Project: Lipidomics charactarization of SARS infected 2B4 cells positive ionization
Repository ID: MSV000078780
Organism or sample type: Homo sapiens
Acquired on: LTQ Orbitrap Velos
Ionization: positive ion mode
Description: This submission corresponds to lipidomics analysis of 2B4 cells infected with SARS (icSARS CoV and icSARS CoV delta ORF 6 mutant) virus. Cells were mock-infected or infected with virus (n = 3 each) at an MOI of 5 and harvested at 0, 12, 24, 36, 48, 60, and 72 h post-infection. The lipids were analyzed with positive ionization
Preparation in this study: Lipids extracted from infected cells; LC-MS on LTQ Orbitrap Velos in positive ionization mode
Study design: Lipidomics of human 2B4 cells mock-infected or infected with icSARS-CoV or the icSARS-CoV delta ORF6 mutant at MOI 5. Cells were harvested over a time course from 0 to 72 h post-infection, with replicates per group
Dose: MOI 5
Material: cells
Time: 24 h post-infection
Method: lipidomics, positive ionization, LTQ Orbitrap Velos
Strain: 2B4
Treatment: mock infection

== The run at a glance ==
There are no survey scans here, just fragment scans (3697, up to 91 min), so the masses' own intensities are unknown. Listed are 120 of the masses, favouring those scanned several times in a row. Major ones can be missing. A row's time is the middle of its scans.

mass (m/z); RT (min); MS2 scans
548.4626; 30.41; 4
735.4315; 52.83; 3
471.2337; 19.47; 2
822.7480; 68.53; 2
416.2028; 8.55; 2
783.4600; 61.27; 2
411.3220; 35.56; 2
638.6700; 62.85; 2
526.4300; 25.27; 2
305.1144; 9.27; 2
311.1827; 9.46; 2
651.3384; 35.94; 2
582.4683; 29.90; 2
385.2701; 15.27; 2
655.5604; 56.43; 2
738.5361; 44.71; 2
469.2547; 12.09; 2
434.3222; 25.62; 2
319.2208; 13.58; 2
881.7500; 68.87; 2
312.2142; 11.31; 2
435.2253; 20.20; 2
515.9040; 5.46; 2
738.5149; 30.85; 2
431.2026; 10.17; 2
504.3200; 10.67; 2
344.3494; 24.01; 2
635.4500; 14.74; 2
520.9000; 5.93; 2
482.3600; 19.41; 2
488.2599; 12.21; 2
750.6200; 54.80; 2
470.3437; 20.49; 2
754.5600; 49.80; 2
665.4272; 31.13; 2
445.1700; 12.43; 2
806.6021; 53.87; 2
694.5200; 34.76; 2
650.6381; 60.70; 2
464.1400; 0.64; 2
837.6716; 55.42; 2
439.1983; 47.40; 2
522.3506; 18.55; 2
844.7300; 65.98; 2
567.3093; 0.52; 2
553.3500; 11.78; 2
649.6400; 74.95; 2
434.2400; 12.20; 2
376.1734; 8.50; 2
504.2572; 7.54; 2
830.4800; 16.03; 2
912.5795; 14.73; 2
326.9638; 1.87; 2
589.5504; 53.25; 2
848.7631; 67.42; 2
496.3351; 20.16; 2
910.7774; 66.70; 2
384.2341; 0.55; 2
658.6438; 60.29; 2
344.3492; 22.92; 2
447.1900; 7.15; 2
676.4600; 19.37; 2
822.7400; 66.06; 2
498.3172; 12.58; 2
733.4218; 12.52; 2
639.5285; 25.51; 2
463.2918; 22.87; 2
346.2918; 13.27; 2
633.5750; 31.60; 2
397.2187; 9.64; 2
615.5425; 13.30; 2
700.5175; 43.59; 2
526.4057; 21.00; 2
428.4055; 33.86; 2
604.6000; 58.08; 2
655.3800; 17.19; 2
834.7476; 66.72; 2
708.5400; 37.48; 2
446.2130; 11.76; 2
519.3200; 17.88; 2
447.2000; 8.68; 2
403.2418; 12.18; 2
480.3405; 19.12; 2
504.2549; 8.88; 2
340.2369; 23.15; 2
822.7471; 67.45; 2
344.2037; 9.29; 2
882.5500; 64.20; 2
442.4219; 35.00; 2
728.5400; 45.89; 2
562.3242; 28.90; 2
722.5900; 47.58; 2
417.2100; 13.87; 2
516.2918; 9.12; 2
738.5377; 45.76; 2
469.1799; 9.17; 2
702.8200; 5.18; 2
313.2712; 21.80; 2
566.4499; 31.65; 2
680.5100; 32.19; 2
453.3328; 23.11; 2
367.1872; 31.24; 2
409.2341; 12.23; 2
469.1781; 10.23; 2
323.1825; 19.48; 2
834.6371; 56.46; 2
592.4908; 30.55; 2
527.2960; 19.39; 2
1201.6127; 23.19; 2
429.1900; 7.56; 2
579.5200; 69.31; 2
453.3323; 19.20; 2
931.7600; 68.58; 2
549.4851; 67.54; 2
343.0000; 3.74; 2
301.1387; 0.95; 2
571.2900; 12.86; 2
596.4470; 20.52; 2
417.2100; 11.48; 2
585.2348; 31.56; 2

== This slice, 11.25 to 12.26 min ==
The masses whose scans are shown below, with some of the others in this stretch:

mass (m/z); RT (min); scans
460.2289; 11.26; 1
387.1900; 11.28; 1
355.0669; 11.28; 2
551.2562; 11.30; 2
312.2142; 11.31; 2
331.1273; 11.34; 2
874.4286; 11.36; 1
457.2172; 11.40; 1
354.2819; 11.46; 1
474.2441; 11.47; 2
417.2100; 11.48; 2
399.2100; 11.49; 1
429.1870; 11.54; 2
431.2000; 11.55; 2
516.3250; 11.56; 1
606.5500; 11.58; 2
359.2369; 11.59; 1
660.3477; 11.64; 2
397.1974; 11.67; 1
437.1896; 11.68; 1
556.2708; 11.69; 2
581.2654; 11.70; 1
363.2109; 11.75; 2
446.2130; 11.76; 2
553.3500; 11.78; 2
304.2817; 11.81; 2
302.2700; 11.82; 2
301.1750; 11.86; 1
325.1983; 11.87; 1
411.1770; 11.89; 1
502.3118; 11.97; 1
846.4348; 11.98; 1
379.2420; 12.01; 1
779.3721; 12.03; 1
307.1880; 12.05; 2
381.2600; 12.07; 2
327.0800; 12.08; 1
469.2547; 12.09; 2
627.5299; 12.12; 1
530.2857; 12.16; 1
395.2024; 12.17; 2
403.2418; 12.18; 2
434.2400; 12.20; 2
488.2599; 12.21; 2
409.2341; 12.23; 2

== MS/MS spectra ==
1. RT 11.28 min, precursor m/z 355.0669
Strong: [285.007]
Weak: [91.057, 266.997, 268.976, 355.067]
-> Reads as siloxane background ion.

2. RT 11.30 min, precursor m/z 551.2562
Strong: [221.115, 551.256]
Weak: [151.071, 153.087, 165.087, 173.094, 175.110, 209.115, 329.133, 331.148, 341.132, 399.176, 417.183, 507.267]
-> Tentative composition C30H40NaO8+. A better scan would help confirm this.
Fragment ions:
- 551.256 C30H40NaO8+ precursor
- 507.267 C29H40NaO6+
- 417.183 C21H30NaO7+
- 341.132 C18H22NaO5+
- 331.148 C17H24NaO5+
- 329.133 C17H22NaO5+
- 221.115 C13H17O3+
- 209.115 C12H17O3+
- 175.110 C12H15O+
- 173.094 C12H13O+
- 165.087 C8H14NaO2+
- 153.087 C7H14NaO2+
- 151.071 C7H12NaO2+

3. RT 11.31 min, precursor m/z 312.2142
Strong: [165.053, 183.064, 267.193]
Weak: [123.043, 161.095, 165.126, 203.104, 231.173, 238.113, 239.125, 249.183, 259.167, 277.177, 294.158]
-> Likely formula C17H26O4 ([M+NH4]+, ion C17H30NO4+).
Fragment ions:
- 277.177 C17H25O3+
- 267.193 C16H27O3+
- 259.167 C17H23O2+
- 249.183 C16H25O2+
- 239.125 C13H19O4+
- 183.064 C9H11O4+
- 165.126 C11H17O+
- 165.053 C9H9O3+
- 161.095 C11H13O+
- 123.043 C7H7O2+

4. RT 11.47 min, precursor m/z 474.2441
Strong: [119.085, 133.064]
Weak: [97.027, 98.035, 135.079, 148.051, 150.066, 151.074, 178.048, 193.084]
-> Tentative composition C26H36NO7+. A better scan would help confirm this.
Fragment ions:
- 193.084 C11H13O3+
- 151.074 C9H11O2+
- 133.064 C9H9O+
- 119.085 C9H11+

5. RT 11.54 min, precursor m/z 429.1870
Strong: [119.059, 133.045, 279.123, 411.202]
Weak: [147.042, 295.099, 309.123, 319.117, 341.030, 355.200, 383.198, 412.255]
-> Tentative composition C24H29O7+. A better scan would help confirm this. Much of the strong signal is not assigned to this ion.

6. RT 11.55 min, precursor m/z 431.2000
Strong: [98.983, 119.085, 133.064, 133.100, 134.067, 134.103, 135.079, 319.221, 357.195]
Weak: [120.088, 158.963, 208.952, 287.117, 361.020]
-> Tentative composition C22H32NaO7+. A better scan would help confirm this.
Fragment ions:
- 135.079 C9H11O+
- 133.100 C10H13+
- 133.064 C9H9O+
- 119.085 C9H11+

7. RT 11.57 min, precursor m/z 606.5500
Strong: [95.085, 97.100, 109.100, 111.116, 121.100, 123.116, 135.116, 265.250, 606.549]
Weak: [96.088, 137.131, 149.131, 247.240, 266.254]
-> Low-mass fragments fit 149.131 C11H17+, 137.131 C10H17+, 135.116 C10H15+, 123.116 C9H15+, 121.100 C9H13+, 111.116 C8H15+, 109.100 C8H13+, 97.100 C7H13+, 95.085 C7H11+.

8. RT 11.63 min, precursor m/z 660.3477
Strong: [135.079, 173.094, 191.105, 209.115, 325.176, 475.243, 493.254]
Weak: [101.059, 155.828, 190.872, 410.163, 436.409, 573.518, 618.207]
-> Likely CC(C)(c1ccc(OCC(O)CO)cc1)c1ccc(OCC(O)COc2ccc(C(C)(C)c3ccc(OCC4CO4)cc3)cc2)cc1 (C39H46O8, [M+NH4]+).
Fragment ions:
- 493.254 C30H37O6+
- 475.243 C30H35O5+
- 325.176 C21H25O3+
- 209.115 C12H17O3+
- 191.105 C12H15O2+
- 173.094 C12H13O+
- 135.079 C9H11O+
- 101.059 C5H9O2+
Possible structures for C39H46O8 [M+NH4]+ (probability):
- CC(C)(c1ccc(OCC(O)CO)cc1)c1ccc(OCC(O)COc2ccc(C(C)(C)c3ccc(OCC4CO4)cc3)cc2)cc1, p=0.77
- other, p=0.23

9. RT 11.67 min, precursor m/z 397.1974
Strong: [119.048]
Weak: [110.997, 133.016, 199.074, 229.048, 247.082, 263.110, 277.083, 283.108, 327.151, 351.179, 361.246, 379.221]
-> Tentative composition C24H29O5+.
Fragment ions:
- 119.048 C8H7O+

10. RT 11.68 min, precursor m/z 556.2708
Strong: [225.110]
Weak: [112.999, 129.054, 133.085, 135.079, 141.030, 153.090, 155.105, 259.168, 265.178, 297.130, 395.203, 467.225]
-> Likely formula C27H38O11 ([M+NH4]+, ion C27H42NO11+).
Fragment ions:
- 467.225 C24H35O9+
- 395.203 C21H31O7+
- 225.110 C12H17O4+
- 155.105 C9H15O2+
- 153.090 C9H13O2+
Possible structures for C27H38O11 [M+NH4]+ (probability):
- C=CC(=O)OCC(CC)(COCCC(=O)OCC(CC)(COC(=O)C=C)COC(=O)C=C)COC(=O)C=C, p=0.46
- C=CC(=O)OCCC(=O)OCC(CC)(COCC(CC)(COC(=O)C=C)COC(=O)C=C)COC(=O)C=C (in silico), p=0.04
- other, p=0.50

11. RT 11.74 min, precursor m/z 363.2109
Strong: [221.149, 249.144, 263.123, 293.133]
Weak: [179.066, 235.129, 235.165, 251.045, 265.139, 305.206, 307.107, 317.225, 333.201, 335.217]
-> Losses from the precursor: CO to 335.217, CH2O to 333.201.

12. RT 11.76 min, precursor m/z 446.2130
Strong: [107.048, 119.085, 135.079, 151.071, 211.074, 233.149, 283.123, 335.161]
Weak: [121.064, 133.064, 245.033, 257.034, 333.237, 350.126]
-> Low-mass fragments fit 135.079 C9H11O+, 121.064 C8H9O+, 119.085 C9H11+, 107.048 C7H7O+.

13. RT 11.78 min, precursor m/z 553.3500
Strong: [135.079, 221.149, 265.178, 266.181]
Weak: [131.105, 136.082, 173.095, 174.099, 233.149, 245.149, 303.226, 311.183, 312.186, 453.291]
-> Low-mass fragments fit 135.079 C9H11O+, 131.105 C7H15O2+.

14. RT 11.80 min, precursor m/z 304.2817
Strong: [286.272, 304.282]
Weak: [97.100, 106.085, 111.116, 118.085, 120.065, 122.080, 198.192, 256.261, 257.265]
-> [M+H]+ of C17H37NO3; a weak lead is N,N-bis(2-hydroxyethyl)tridecan-1-amine oxide, CCCCCCCCCCCCC[N+]([O-])(CCO)CCO or something close to it.
Fragment ions:
- 304.282 C17H38NO3+ precursor
- 286.272 C17H36NO2+
- 256.261 C16H34NO+
- 122.080 C4H12NO3+
- 120.065 C4H10NO3+
- 118.085 C5H12NO2+
- 111.116 C8H15+
- 106.085 C4H12NO2+
- 97.100 C7H13+

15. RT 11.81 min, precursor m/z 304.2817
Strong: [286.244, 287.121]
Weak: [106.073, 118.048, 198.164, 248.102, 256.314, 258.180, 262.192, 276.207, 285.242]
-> Composition C17H38NO3+; not identified further. A better scan would help confirm this. Much of the strong signal is not assigned to this ion.

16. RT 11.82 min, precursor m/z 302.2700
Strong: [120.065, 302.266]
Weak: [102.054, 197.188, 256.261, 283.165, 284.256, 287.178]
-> Low-mass fragments fit 120.065 C4H10NO3+, 102.054 C4H8NO2+.

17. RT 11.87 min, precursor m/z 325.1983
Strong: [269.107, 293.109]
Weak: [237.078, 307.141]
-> Tentative composition C18H29O5+. A better scan would help confirm this. Much of the strong signal is not assigned to this ion.

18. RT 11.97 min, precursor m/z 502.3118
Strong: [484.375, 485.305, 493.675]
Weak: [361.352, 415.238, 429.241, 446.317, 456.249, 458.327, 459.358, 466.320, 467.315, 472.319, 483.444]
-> Tentative composition C29H44NO6+. A better scan would help confirm this. Much of the strong signal is not assigned to this ion.

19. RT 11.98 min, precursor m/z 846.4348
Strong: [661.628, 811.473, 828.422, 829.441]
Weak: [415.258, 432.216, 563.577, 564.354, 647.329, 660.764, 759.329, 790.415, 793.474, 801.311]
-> Tentative composition C48H64NO12+. This ion alone may not settle the call.

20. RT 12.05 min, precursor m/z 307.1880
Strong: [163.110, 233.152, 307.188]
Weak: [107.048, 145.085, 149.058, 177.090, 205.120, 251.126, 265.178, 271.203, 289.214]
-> Composition C18H27O4+; not identified further.
Fragment ions:
- 307.188 C18H27O4+ precursor
- 251.126 C14H19O4+
- 233.152 C15H21O2+
- 177.090 C11H13O2+
- 163.110 C11H15O+
- 149.058 C9H9O2+
- 145.085 C7H13O3+
- 107.048 C7H7O+

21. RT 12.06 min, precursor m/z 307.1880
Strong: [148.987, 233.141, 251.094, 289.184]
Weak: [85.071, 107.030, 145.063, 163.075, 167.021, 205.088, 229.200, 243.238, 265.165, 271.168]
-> Composition C18H27O4+; not identified further. A better scan would help confirm this. Much of the strong signal is not assigned to this ion.

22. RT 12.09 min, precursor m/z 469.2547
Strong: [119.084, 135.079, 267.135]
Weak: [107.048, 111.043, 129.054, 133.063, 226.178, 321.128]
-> Tentative composition C28H37O6+. A better scan would help confirm this.
Fragment ions:
- 267.135 C18H19O2+
- 135.079 C9H11O+
- 133.063 C9H9O+
- 119.084 C9H11+
- 111.043 C6H7O2+

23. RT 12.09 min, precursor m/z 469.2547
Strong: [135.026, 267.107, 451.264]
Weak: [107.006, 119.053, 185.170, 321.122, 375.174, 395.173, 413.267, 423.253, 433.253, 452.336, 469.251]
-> Tentative composition C28H37O6+. A better scan would help confirm this. Much of the strong signal is not assigned to this ion.

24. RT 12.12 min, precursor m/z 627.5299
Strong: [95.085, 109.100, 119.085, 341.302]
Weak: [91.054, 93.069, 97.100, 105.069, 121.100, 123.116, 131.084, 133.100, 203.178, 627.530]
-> Likely formula C41H72O5 ([M+H-H2O]+, ion C41H71O4+).
Fragment ions:
- 627.530 C41H71O4+ precursor
- 341.302 C21H41O3+
- 203.178 C15H23+
- 133.100 C10H13+
- 131.084 C10H11+
- 123.116 C9H15+
- 121.100 C9H13+
- 119.085 C9H11+
- 109.100 C8H13+
- 105.069 C8H9+
- 97.100 C7H13+
- 95.085 C7H11+
- 93.069 C7H9+
- 91.054 C7H7+

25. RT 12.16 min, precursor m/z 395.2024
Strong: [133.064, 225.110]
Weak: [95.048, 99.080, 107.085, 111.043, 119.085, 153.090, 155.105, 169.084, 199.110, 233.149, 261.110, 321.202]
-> Candidate ion formulas, none certain: C21H31O7+ 0.77. If right, neutral C21H30O7, [M+H]+. If C21H31O7+: assigned ions: 261.110 C15H17O4+, 225.110 C12H17O4+, 199.110 C14H15O+, 155.105 C9H15O2+, 153.090 C9H13O2+, 133.064 C9H9O+, 119.085 C9H11+, 111.043 C6H7O2+, 99.080 C6H11O+, 95.048 C6H7O+.

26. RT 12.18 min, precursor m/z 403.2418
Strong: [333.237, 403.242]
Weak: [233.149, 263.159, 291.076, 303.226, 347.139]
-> Tentative composition C22H36NaO5+. This ion alone may not settle the call.
Fragment ions:
- 403.242 C22H36NaO5+ precursor
- 333.237 C19H34NaO3+

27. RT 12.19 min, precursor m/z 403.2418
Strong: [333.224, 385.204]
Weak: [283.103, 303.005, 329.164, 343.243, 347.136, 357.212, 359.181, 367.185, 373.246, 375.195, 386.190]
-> Tentative composition C22H36NaO5+. This ion alone may not settle the call. Much of the strong signal is not assigned to this ion.

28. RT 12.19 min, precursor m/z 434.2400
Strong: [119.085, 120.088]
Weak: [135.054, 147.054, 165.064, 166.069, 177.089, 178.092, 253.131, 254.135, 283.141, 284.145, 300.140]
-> Low-mass fragments fit 119.085 C9H11+.

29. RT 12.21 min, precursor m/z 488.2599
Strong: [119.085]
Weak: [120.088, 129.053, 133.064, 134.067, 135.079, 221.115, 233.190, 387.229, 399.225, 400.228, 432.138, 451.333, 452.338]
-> Tentative composition C27H38NO7+. A better scan would help confirm this.
Fragment ions:
- 221.115 C13H17O3+
- 135.079 C9H11O+
- 133.064 C9H9O+
- 119.085 C9H11+

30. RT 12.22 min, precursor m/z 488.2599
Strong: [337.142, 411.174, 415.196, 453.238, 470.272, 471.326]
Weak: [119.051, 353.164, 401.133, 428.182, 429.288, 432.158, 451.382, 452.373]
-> Tentative composition C27H38NO7+. A better scan would help confirm this. Much of the strong signal is not assigned to this ion.

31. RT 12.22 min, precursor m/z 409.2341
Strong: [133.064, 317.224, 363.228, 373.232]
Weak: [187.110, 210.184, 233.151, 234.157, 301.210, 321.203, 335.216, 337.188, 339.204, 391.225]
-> Tentative composition C26H33O4+.
Fragment ions:
- 391.225 C26H31O3+
- 363.228 C25H31O2+
- 321.203 C19H29O4+
- 317.224 C24H29+
- 233.151 C15H21O2+
- 187.110 C13H15O+
- 133.064 C9H9O+
Possible structures for C26H32O4 [M+H]+ (probability):
- Nimbocinol, CC1(C)C(=O)C=CC2(C)C1CC(O)C1(C)C3=CC(=O)C(c4ccoc4)C3(C)CCC21, p=0.32
- other, p=0.68

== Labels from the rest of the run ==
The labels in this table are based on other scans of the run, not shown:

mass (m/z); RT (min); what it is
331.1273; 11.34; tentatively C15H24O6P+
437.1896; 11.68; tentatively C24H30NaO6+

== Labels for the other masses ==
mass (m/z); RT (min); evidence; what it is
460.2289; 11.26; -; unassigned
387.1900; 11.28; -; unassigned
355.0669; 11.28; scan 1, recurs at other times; probably a siloxane background ion (perhaps background, or a peak's tail)
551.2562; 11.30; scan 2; tentatively C30H40NaO8+
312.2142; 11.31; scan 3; probably C17H26O4 [M+NH4]+
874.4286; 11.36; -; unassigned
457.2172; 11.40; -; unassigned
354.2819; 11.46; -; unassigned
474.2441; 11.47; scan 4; tentatively C26H36NO7+
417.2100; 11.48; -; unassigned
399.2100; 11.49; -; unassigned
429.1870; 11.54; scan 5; tentatively C24H29O7+ (the spectrum may be mixed)
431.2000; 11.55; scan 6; tentatively C22H32NaO7+
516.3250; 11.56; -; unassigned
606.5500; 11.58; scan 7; unassigned
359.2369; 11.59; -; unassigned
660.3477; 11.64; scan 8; likely CC(C)(c1ccc(OCC(O)CO)cc1)c1ccc(OCC(O)COc2ccc(C(C)(C)c3ccc(OCC4CO4)cc3)cc2)cc1, C39H46O8 [M+NH4]+, usually a lab contaminant
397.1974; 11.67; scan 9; tentatively C24H29O5+
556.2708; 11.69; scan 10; probably C27H38O11 [M+NH4]+
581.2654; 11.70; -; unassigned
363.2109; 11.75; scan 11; unassigned
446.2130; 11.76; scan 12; unassigned
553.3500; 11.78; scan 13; unassigned
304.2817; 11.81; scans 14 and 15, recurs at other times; tentatively N,N-bis(2-hydroxyethyl)tridecan-1-amine oxide or an isomer, C17H37NO3 [M+H]+, usually a lab contaminant (perhaps background, or a peak's tail)
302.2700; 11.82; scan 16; unassigned
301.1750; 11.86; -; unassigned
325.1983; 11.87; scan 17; tentatively C18H29O5+ (the spectrum may be mixed)
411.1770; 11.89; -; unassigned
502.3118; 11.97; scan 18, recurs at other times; tentatively C29H44NO6+ (the spectrum may be mixed) (perhaps background, or a peak's tail)
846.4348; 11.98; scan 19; tentatively C48H64NO12+
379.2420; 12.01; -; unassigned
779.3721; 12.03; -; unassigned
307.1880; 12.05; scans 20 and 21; C18H27O4+
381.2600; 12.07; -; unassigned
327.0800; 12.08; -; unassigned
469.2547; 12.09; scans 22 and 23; tentatively C28H37O6+
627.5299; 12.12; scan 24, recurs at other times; probably C41H72O5 [M+H-H2O]+ (perhaps background, or a peak's tail)
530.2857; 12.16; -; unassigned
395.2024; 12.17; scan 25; unassigned
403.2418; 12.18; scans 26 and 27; tentatively C22H36NaO5+
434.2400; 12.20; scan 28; unassigned
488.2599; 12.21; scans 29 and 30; tentatively C27H38NO7+
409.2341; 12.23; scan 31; tentatively C26H33O4+